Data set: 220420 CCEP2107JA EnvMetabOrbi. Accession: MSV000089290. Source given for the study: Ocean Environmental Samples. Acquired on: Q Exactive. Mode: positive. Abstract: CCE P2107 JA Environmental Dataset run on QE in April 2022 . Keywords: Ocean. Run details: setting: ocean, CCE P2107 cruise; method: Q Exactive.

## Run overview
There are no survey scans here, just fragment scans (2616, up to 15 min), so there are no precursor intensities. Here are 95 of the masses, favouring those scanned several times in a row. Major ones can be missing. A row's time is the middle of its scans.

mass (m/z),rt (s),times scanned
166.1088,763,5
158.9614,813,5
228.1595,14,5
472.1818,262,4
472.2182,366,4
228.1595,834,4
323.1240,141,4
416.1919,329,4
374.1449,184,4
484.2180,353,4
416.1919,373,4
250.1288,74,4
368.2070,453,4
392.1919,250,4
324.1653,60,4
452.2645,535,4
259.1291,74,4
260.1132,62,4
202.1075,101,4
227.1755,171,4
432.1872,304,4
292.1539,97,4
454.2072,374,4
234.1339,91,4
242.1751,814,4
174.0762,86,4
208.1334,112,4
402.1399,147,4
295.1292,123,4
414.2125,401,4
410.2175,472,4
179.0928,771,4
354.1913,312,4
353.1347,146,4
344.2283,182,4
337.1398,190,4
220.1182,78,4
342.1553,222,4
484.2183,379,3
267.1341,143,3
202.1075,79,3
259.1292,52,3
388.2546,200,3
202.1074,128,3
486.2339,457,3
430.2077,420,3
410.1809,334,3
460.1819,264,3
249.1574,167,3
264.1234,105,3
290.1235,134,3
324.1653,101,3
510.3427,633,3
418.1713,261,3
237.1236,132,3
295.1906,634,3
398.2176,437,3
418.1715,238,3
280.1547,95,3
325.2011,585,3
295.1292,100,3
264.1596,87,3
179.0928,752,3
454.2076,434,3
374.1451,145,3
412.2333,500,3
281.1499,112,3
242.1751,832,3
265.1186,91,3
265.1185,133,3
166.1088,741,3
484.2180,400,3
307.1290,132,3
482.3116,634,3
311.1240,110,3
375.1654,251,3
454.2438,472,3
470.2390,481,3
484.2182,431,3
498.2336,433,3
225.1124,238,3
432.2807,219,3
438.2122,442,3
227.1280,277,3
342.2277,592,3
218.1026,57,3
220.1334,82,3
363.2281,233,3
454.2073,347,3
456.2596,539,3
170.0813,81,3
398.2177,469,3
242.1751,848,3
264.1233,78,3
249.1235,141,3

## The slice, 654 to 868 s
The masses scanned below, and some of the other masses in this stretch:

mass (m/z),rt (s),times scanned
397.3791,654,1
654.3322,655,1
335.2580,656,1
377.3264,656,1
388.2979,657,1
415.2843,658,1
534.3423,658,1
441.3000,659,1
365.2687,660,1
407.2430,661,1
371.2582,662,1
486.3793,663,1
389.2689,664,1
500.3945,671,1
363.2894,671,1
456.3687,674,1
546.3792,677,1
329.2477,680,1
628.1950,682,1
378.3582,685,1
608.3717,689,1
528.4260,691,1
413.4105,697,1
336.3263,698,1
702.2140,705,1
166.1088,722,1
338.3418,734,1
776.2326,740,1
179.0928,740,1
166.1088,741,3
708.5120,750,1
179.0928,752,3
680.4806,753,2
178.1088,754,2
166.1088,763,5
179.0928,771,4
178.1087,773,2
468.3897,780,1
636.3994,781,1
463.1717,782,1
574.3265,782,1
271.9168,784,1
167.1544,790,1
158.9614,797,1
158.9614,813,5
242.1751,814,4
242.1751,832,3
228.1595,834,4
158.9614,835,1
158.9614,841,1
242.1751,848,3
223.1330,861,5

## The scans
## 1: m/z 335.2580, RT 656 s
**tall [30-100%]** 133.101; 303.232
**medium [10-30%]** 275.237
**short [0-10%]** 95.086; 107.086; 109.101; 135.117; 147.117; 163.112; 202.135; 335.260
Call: Ion C21H35O3+, likely [M+H]+ of C21H34O3; structure open.
Peak assignments: 335.260 = C21H35O3+ (precursor) | 303.232 = C20H31O2+ (CH4O lost) | 275.237 = C19H31O+ (C2H4O2 lost) | 163.112 = C11H15O+ (C10H20O2 lost) | 147.117 = C11H15+ (C10H20O3 lost) | 135.117 = C10H15+ | 109.101 = C8H13+ | 107.086 = C8H11+ | 95.086 = C7H11+

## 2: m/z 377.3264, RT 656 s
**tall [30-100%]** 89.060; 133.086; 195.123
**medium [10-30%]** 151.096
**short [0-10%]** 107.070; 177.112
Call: Ion C21H45O5+, likely [M+H]+ of C21H44O5; structure open. Likely class: Organooxygen compounds.
Peak assignments: 195.123 = C8H19O5+ (C13H26 lost) | 151.096 = C6H15O4+ | 107.070 = C4H11O3+
Chance of each structure for C21H44O5 [M+H]+: 0.46 2-[2-[2-(2-tridecoxyethoxy)ethoxy]ethoxy]ethanol, CCCCCCCCCCCCCOCCOCCOCCOCCO | 0.03 2-[2-[2-[2-(11-methyldodecoxy)ethoxy]ethoxy]ethoxy]ethanol, CC(C)CCCCCCCCCCOCCOCCOCCOCCO | 0.51 something else

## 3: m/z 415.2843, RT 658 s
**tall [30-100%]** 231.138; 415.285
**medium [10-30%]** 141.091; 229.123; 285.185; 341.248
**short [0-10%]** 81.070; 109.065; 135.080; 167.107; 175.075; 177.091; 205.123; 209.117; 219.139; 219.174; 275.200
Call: Ion formula C26H39O4+; adduct and structure open.
Peak assignments: 415.285 = C26H39O4+ (precursor) | 341.248 = C23H33O2+ (C3H6O2 lost) | 285.185 = C19H25O2+ (C7H14O2 lost) | 275.200 = C18H27O2+ (C8H12O2 lost) | 231.138 = C15H19O2+ (C11H20O2 lost) | 229.123 = C15H17O2+ (C11H22O2 lost) | 219.174 = C15H23O+ (C11H16O3 lost) | 219.139 = C14H19O2+ (C12H20O2 lost) | 209.117 = C12H17O3+ | 205.123 = C13H17O2+ | 177.091 = C11H13O2+ | 175.075 = C11H11O2+ | 167.107 = C10H15O2+ | 141.091 = C8H13O2+ | 135.080 = C9H11O+ | 109.065 = C7H9O+ | 81.070 = C6H9+

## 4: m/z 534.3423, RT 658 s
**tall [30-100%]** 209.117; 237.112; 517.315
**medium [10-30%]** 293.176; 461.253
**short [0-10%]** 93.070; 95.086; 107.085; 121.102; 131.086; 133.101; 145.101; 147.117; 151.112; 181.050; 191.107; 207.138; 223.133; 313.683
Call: Ion C30H48NO7+, likely [M+NH4]+ of C30H44O7; structure open.
Peak assignments: 461.253 = C26H37O7+ (C4H11N lost) | 293.176 = C17H25O4+ | 237.112 = C13H17O4+ | 223.133 = C13H19O3+ | 209.117 = C12H17O3+ | 207.138 = C13H19O2+ | 191.107 = C12H15O2+ | 181.050 = C9H9O4+ | 151.112 = C10H15O+ | 147.117 = C11H15+ | 145.101 = C11H13+ | 131.086 = C10H11+ | 121.102 = C9H13+ | 107.085 = C8H11+ | 95.086 = C7H11+ | 93.070 = C7H9+

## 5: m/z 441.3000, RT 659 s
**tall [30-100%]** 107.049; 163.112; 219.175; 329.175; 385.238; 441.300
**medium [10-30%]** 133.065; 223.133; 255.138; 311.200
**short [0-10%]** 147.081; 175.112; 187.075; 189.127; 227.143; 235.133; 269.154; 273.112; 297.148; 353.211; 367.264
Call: Ion formula C28H41O4+; adduct and structure open.
Peak assignments: 441.300 = C28H41O4+ (precursor) | 385.238 = C24H33O4+ (C4H8 lost) | 367.264 = C25H35O2+ (C3H6O2 lost) | 353.211 = C23H29O3+ (C5H12O lost) | 329.175 = C20H25O4+ (C8H16 lost) | 311.200 = C21H27O2+ (C7H14O2 lost) | 297.148 = C19H21O3+ (C9H20O lost) | 273.112 = C16H17O4+ (C12H24 lost) | 269.154 = C18H21O2+ (C10H20O2 lost) | 255.138 = C17H19O2+ (C11H22O2 lost) | 235.133 = C14H19O3+ | 227.143 = C16H19O+ | 223.133 = C13H19O3+ | 219.175 = C15H23O+ | 189.127 = C13H17O+ | 187.075 = C12H11O2+ | 175.112 = C12H15O+ | 163.112 = C11H15O+ | 147.081 = C10H11O+ | 133.065 = C9H9O+ | 107.049 = C7H7O+

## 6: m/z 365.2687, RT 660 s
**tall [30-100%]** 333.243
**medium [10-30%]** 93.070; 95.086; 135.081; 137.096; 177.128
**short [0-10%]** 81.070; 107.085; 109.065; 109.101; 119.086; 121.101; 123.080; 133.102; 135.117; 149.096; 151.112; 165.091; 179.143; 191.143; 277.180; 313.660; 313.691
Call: Ion formula C22H37O4+; adduct and structure open.
Peak assignments: 333.243 = C21H33O3+ (CH4O lost) | 277.180 = C17H25O3+ (C5H12O lost) | 191.143 = C13H19O+ (C9H18O3 lost) | 179.143 = C12H19O+ (C10H18O3 lost) | 177.128 = C12H17O+ (C10H20O3 lost) | 165.091 = C10H13O2+ | 151.112 = C10H15O+ | 149.096 = C10H13O+ | 137.096 = C9H13O+ | 135.117 = C10H15+ | 135.081 = C9H11O+ | 123.080 = C8H11O+ | 121.101 = C9H13+ | 119.086 = C9H11+ | 109.101 = C8H13+ | 109.065 = C7H9O+ | 107.085 = C8H11+ | 95.086 = C7H11+ | 93.070 = C7H9+ | 81.070 = C6H9+

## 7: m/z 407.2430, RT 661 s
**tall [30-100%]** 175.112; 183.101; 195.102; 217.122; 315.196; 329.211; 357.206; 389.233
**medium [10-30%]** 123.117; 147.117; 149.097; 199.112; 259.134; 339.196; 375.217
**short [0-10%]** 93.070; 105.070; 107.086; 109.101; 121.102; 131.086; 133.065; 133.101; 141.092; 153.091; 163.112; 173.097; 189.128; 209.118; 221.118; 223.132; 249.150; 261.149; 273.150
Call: Ion formula C23H35O6+; adduct and structure open.
Peak assignments: 389.233 = C23H33O5+ (H2O lost) | 375.217 = C22H31O5+ (CH4O lost) | 357.206 = C22H29O4+ | 339.196 = C22H27O3+ | 329.211 = C21H29O3+ (C2H6O3 lost) | 315.196 = C20H27O3+ (C3H8O3 lost) | 261.149 = C16H21O3+ (C7H14O3 lost) | 259.134 = C16H19O3+ (C7H16O3 lost) | 249.150 = C15H21O3+ (C8H14O3 lost) | 221.118 = C13H17O3+ (C10H18O3 lost) | 217.122 = C14H17O2+ (C9H18O4 lost) | 209.118 = C12H17O3+ (C11H18O3 lost) | 199.112 = C14H15O+ | 195.102 = C11H15O3+ | 189.128 = C13H17O+ | 183.101 = C10H15O3+ | 175.112 = C12H15O+ | 173.097 = C12H13O+ | 163.112 = C11H15O+ | 153.091 = C9H13O2+ | 149.097 = C10H13O+ | 147.117 = C11H15+ | 141.092 = C8H13O2+ | 133.065 = C9H9O+ | 131.086 = C10H11+ | 123.117 = C9H15+ | 121.102 = C9H13+ | 109.101 = C8H13+ | 107.086 = C8H11+ | 105.070 = C8H9+ | 93.070 = C7H9+

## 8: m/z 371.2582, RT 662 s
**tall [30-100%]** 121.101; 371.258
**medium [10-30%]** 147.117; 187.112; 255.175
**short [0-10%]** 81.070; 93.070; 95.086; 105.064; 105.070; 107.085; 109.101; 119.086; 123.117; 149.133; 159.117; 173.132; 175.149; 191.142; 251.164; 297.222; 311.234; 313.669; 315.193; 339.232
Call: Ion formula C24H35O3+; adduct and structure open.
Peak assignments: 371.258 = C24H35O3+ (precursor) | 339.232 = C23H31O2+ (CH4O lost) | 297.222 = C21H29O+ (C3H6O2 lost) | 255.175 = C18H23O+ (C6H12O2 lost) | 251.164 = C15H23O3+ (C9H12 lost) | 191.142 = C13H19O+ (C11H16O2 lost) | 187.112 = C13H15O+ (C11H20O2 lost) | 175.149 = C13H19+ (C11H16O3 lost) | 173.132 = C13H17+ (C11H18O3 lost) | 159.117 = C12H15+ | 149.133 = C11H17+ | 147.117 = C11H15+ | 123.117 = C9H15+ | 121.101 = C9H13+ | 119.086 = C9H11+ | 109.101 = C8H13+ | 107.085 = C8H11+ | 105.070 = C8H9+ | 95.086 = C7H11+ | 93.070 = C7H9+ | 81.070 = C6H9+

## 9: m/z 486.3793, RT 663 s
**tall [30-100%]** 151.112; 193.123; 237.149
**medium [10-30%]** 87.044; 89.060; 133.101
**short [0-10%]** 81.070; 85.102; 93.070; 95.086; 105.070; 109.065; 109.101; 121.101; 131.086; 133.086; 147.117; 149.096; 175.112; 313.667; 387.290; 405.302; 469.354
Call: Ion formula C27H52NO6+; adduct and structure open.
Peak assignments: 469.354 = C27H49O6+ (NH3 lost) | 405.302 = C25H41O4+ | 387.290 = C25H39O3+ | 237.149 = C14H21O3+ | 193.123 = C12H17O2+ | 175.112 = C12H15O+ | 151.112 = C10H15O+ | 149.096 = C10H13O+ | 147.117 = C11H15+ | 131.086 = C10H11+ | 121.101 = C9H13+ | 109.101 = C8H13+ | 109.065 = C7H9O+ | 105.070 = C8H9+ | 95.086 = C7H11+ | 93.070 = C7H9+ | 87.044 = C4H7O2+ | 85.102 = C6H13+ | 81.070 = C6H9+

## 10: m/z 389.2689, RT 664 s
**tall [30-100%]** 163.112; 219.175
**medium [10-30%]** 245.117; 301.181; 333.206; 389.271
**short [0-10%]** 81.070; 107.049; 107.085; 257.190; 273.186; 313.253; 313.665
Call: Tentative composition C24H37O4+.
Peak assignments: 389.271 = C24H37O4+ (precursor) | 333.206 = C20H29O4+ (C4H8 lost) | 313.253 = C22H33O+ (C2H4O3 lost) | 301.181 = C19H25O3+ (C5H12O lost) | 273.186 = C18H25O2+ (C6H12O2 lost) | 257.190 = C18H25O+ (C6H12O3 lost) | 245.117 = C15H17O3+ (C9H20O lost) | 219.175 = C15H23O+ (C9H14O3 lost) | 163.112 = C11H15O+ | 107.085 = C8H11+ | 107.049 = C7H7O+ | 81.070 = C6H9+

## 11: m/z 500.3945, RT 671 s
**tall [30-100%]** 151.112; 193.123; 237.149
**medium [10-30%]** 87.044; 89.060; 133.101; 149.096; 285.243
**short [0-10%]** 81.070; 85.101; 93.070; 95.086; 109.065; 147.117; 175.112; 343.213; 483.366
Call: Ion C28H54NO6+, likely [M+NH4]+ of C28H50O6; structure open. Likely class: Fatty Acyls.
Peak assignments: 343.213 = C18H31O6+ (C10H23N lost) | 285.243 = C17H33O3+ | 237.149 = C14H21O3+ | 193.123 = C12H17O2+ | 175.112 = C12H15O+ | 151.112 = C10H15O+ | 149.096 = C10H13O+ | 147.117 = C11H15+ | 109.065 = C7H9O+ | 95.086 = C7H11+ | 93.070 = C7H9+ | 87.044 = C4H7O2+ | 85.101 = C6H13+ | 81.070 = C6H9+

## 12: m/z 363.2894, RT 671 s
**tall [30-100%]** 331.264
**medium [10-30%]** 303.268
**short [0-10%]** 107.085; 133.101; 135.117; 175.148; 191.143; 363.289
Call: Ion formula C23H39O3+; adduct and structure open.
Peak assignments: 363.289 = C23H39O3+ (precursor) | 331.264 = C22H35O2+ (CH4O lost) | 303.268 = C21H35O+ (C2H4O2 lost) | 191.143 = C13H19O+ (C10H20O2 lost) | 175.148 = C13H19+ (C10H20O3 lost) | 135.117 = C10H15+ | 107.085 = C8H11+

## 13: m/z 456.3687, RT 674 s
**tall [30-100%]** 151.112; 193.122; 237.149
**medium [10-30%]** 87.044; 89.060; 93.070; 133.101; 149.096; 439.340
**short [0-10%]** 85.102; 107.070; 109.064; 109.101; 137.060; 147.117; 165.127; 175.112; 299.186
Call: Ion formula C26H50NO5+; adduct and structure open.
Peak assignments: 299.186 = C16H27O5+ (C10H23N lost) | 237.149 = C14H21O3+ | 193.122 = C12H17O2+ | 175.112 = C12H15O+ | 165.127 = C11H17O+ | 151.112 = C10H15O+ | 149.096 = C10H13O+ | 147.117 = C11H15+ | 137.060 = C8H9O2+ | 109.101 = C8H13+ | 109.064 = C7H9O+ | 107.070 = C4H11O3+ | 93.070 = C7H9+ | 87.044 = C4H7O2+ | 85.102 = C6H13+

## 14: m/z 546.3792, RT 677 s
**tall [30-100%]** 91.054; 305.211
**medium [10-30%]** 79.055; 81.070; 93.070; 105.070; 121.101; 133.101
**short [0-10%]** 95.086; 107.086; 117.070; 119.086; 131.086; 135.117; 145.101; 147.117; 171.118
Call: Ion formula C32H52NO6+; adduct and structure open.
Peak assignments: 305.211 = C19H29O3+ | 171.118 = C13H15+ | 147.117 = C11H15+ | 145.101 = C11H13+ | 135.117 = C10H15+ | 131.086 = C10H11+ | 121.101 = C9H13+ | 119.086 = C9H11+ | 117.070 = C9H9+ | 107.086 = C8H11+ | 105.070 = C8H9+ | 95.086 = C7H11+ | 93.070 = C7H9+ | 91.054 = C7H7+ | 81.070 = C6H9+ | 79.055 = C6H7+

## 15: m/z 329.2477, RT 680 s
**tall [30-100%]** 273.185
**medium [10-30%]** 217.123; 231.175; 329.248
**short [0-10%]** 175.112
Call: Ion formula C22H33O2+; adduct and structure open.
Peak assignments: 329.248 = C22H33O2+ (precursor) | 273.185 = C18H25O2+ (C4H8 lost) | 231.175 = C16H23O+ (C6H10O lost) | 217.123 = C14H17O2+ (C8H16 lost) | 175.112 = C12H15O+ (C10H18O lost)

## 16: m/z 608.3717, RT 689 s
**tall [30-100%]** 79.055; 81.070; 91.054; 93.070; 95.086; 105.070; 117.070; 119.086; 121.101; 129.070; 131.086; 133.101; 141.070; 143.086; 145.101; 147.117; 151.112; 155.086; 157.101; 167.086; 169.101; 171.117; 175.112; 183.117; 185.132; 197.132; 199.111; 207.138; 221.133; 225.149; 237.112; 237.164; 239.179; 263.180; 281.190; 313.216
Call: Formula candidates: C33H55NO7P+, score 0.55. Top candidate: [M+H]+ of C33H54NO7P. If C33H55NO7P+: fragment formulas: 313.216 C21H29O2+, 281.190 C20H25O+, 263.180 C20H23+, 239.179 C18H23+, 237.164 C18H21+, 237.112 C13H17O4+, 225.149 C13H21O3+, 221.133 C17H17+, 207.138 C13H19O2+, 199.111 C14H15O+, 197.132 C15H17+, 185.132 C14H17+, 183.117 C14H15+, 175.112 C12H15O+, 171.117 C13H15+, 169.101 C13H13+, 167.086 C13H11+, 157.101 C12H13+, 155.086 C12H11+, 151.112 C10H15O+, 147.117 C11H15+, 145.101 C11H13+, 143.086 C11H11+, 141.070 C11H9+, 131.086 C10H11+, 129.070 C10H9+, 121.101 C9H13+, 119.086 C9H11+, 117.070 C9H9+, 105.070 C8H9+, 95.086 C7H11+, 93.070 C7H9+, 91.054 C7H7+, 81.070 C6H9+, 79.055 C6H7+. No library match.

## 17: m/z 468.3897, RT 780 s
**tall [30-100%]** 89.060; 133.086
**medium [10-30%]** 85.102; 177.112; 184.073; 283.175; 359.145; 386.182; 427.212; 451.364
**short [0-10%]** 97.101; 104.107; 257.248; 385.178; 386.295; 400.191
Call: Tentatively Hexaethylene glycol monododecyl ether, CCCCCCCCCCCCOCCOCCOCCOCCOCCOCCO or a related isomer (C24H50O7, [M+NH4]+). Likely class: Organooxygen compounds.
Peak assignments: 451.364 = C24H51O7+ (NH3 lost) | 283.175 = C12H27O7+ (C12H27N lost) | 257.248 = C16H33O2+ | 97.101 = C7H13+ | 85.102 = C6H13+

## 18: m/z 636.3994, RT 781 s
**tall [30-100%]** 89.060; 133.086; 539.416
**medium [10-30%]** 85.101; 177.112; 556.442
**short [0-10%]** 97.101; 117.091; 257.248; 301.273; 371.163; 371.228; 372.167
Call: Tentatively CCCCCCCCCCCCOCCOCCOCCOCCOCCOCCOCCOCCOS(=O)(=O)O or a related isomer (C28H58O12S, [M+NH4]+). Likely class: Organic sulfuric acids and derivatives.
Peak assignments: 539.416 = C28H59O9+ (H3NO3S lost) | 371.228 = C16H35O9+ | 257.248 = C16H33O2+ | 177.112 = C8H17O4+ | 117.091 = C6H13O2+ | 97.101 = C7H13+ | 89.060 = C4H9O2+ | 85.101 = C6H13+
Chance of each structure for C28H58O12S [M+NH4]+: 0.42 CCCCCCCCCCCCOCCOCCOCCOCCOCCOCCOCCOCCOS(=O)(=O)O | 0.58 something else

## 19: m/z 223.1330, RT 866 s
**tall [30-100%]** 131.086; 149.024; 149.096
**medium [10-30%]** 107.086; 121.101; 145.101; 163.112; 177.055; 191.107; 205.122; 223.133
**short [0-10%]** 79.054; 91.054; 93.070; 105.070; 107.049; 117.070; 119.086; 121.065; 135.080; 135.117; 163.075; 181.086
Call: Ion formula C13H19O3+; adduct and structure open.
Peak assignments: 223.133 = C13H19O3+ (precursor) | 205.122 = C13H17O2+ (H2O lost) | 191.107 = C12H15O2+ (CH4O lost) | 181.086 = C10H13O3+ (C3H6 lost) | 163.112 = C11H15O+ (C2H4O2 lost) | 163.075 = C10H11O2+ (C3H8O lost) | 149.096 = C10H13O+ (C3H6O2 lost) | 145.101 = C11H13+ (C2H6O3 lost) | 135.117 = C10H15+ (C3H4O3 lost) | 135.080 = C9H11O+ (C4H8O2 lost) | 131.086 = C10H11+ (C3H8O3 lost) | 121.101 = C9H13+ (C4H6O3 lost) | 121.065 = C8H9O+ (C5H10O2 lost) | 119.086 = C9H11+ (C4H8O3 lost) | 117.070 = C9H9+ (C4H10O3 lost) | 107.086 = C8H11+ (C5H8O3 lost) | 107.049 = C7H7O+ (C6H12O2 lost) | 105.070 = C8H9+ (C5H10O3 lost) | 93.070 = C7H9+ (C6H10O3 lost) | 91.054 = C7H7+ (C6H12O3 lost) | 79.054 = C6H7+ (C7H12O3 lost)

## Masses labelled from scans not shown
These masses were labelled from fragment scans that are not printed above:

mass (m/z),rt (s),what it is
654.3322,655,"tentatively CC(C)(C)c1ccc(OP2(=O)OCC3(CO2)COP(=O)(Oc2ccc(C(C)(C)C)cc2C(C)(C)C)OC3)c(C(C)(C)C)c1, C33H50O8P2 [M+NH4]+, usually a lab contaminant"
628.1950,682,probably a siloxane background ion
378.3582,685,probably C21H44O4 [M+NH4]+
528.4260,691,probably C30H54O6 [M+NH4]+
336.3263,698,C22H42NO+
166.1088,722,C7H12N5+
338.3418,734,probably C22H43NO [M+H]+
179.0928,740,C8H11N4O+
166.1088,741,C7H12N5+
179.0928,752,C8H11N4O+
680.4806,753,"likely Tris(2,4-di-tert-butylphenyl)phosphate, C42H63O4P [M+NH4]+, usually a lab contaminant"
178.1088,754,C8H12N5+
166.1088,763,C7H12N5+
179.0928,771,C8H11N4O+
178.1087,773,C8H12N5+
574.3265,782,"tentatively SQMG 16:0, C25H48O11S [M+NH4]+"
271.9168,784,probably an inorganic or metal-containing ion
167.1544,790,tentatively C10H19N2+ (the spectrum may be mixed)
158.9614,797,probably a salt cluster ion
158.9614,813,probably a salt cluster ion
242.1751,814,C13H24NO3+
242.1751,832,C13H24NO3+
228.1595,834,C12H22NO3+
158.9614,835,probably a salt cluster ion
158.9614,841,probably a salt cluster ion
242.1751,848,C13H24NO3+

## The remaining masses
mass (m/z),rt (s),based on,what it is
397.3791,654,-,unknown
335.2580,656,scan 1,probably C21H34O3 [M+H]+
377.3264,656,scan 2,probably C21H44O5 [M+H]+
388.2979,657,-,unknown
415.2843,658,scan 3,C26H39O4+
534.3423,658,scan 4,probably C30H44O7 [M+NH4]+
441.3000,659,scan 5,C28H41O4+
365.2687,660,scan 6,C22H37O4+
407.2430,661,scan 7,C23H35O6+
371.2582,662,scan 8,C24H35O3+
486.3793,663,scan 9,C27H52NO6+
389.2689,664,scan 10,tentatively C24H37O4+
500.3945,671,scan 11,probably C28H50O6 [M+NH4]+
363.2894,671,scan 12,C23H39O3+
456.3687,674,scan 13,C26H50NO5+
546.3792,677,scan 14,C32H52NO6+
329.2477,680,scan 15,C22H33O2+
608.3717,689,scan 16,unknown
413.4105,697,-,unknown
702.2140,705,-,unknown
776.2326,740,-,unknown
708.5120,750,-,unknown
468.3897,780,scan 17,"tentatively Hexaethylene glycol monododecyl ether or an isomer, C24H50O7 [M+NH4]+, usually a lab contaminant"
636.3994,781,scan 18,"tentatively CCCCCCCCCCCCOCCOCCOCCOCCOCCOCCOCCOCCOS(=O)(=O)O or an isomer, C28H58O12S [M+NH4]+, usually a lab contaminant"
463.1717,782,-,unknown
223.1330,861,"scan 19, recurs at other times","C13H19O3+ (perhaps background, or a peak's tail)"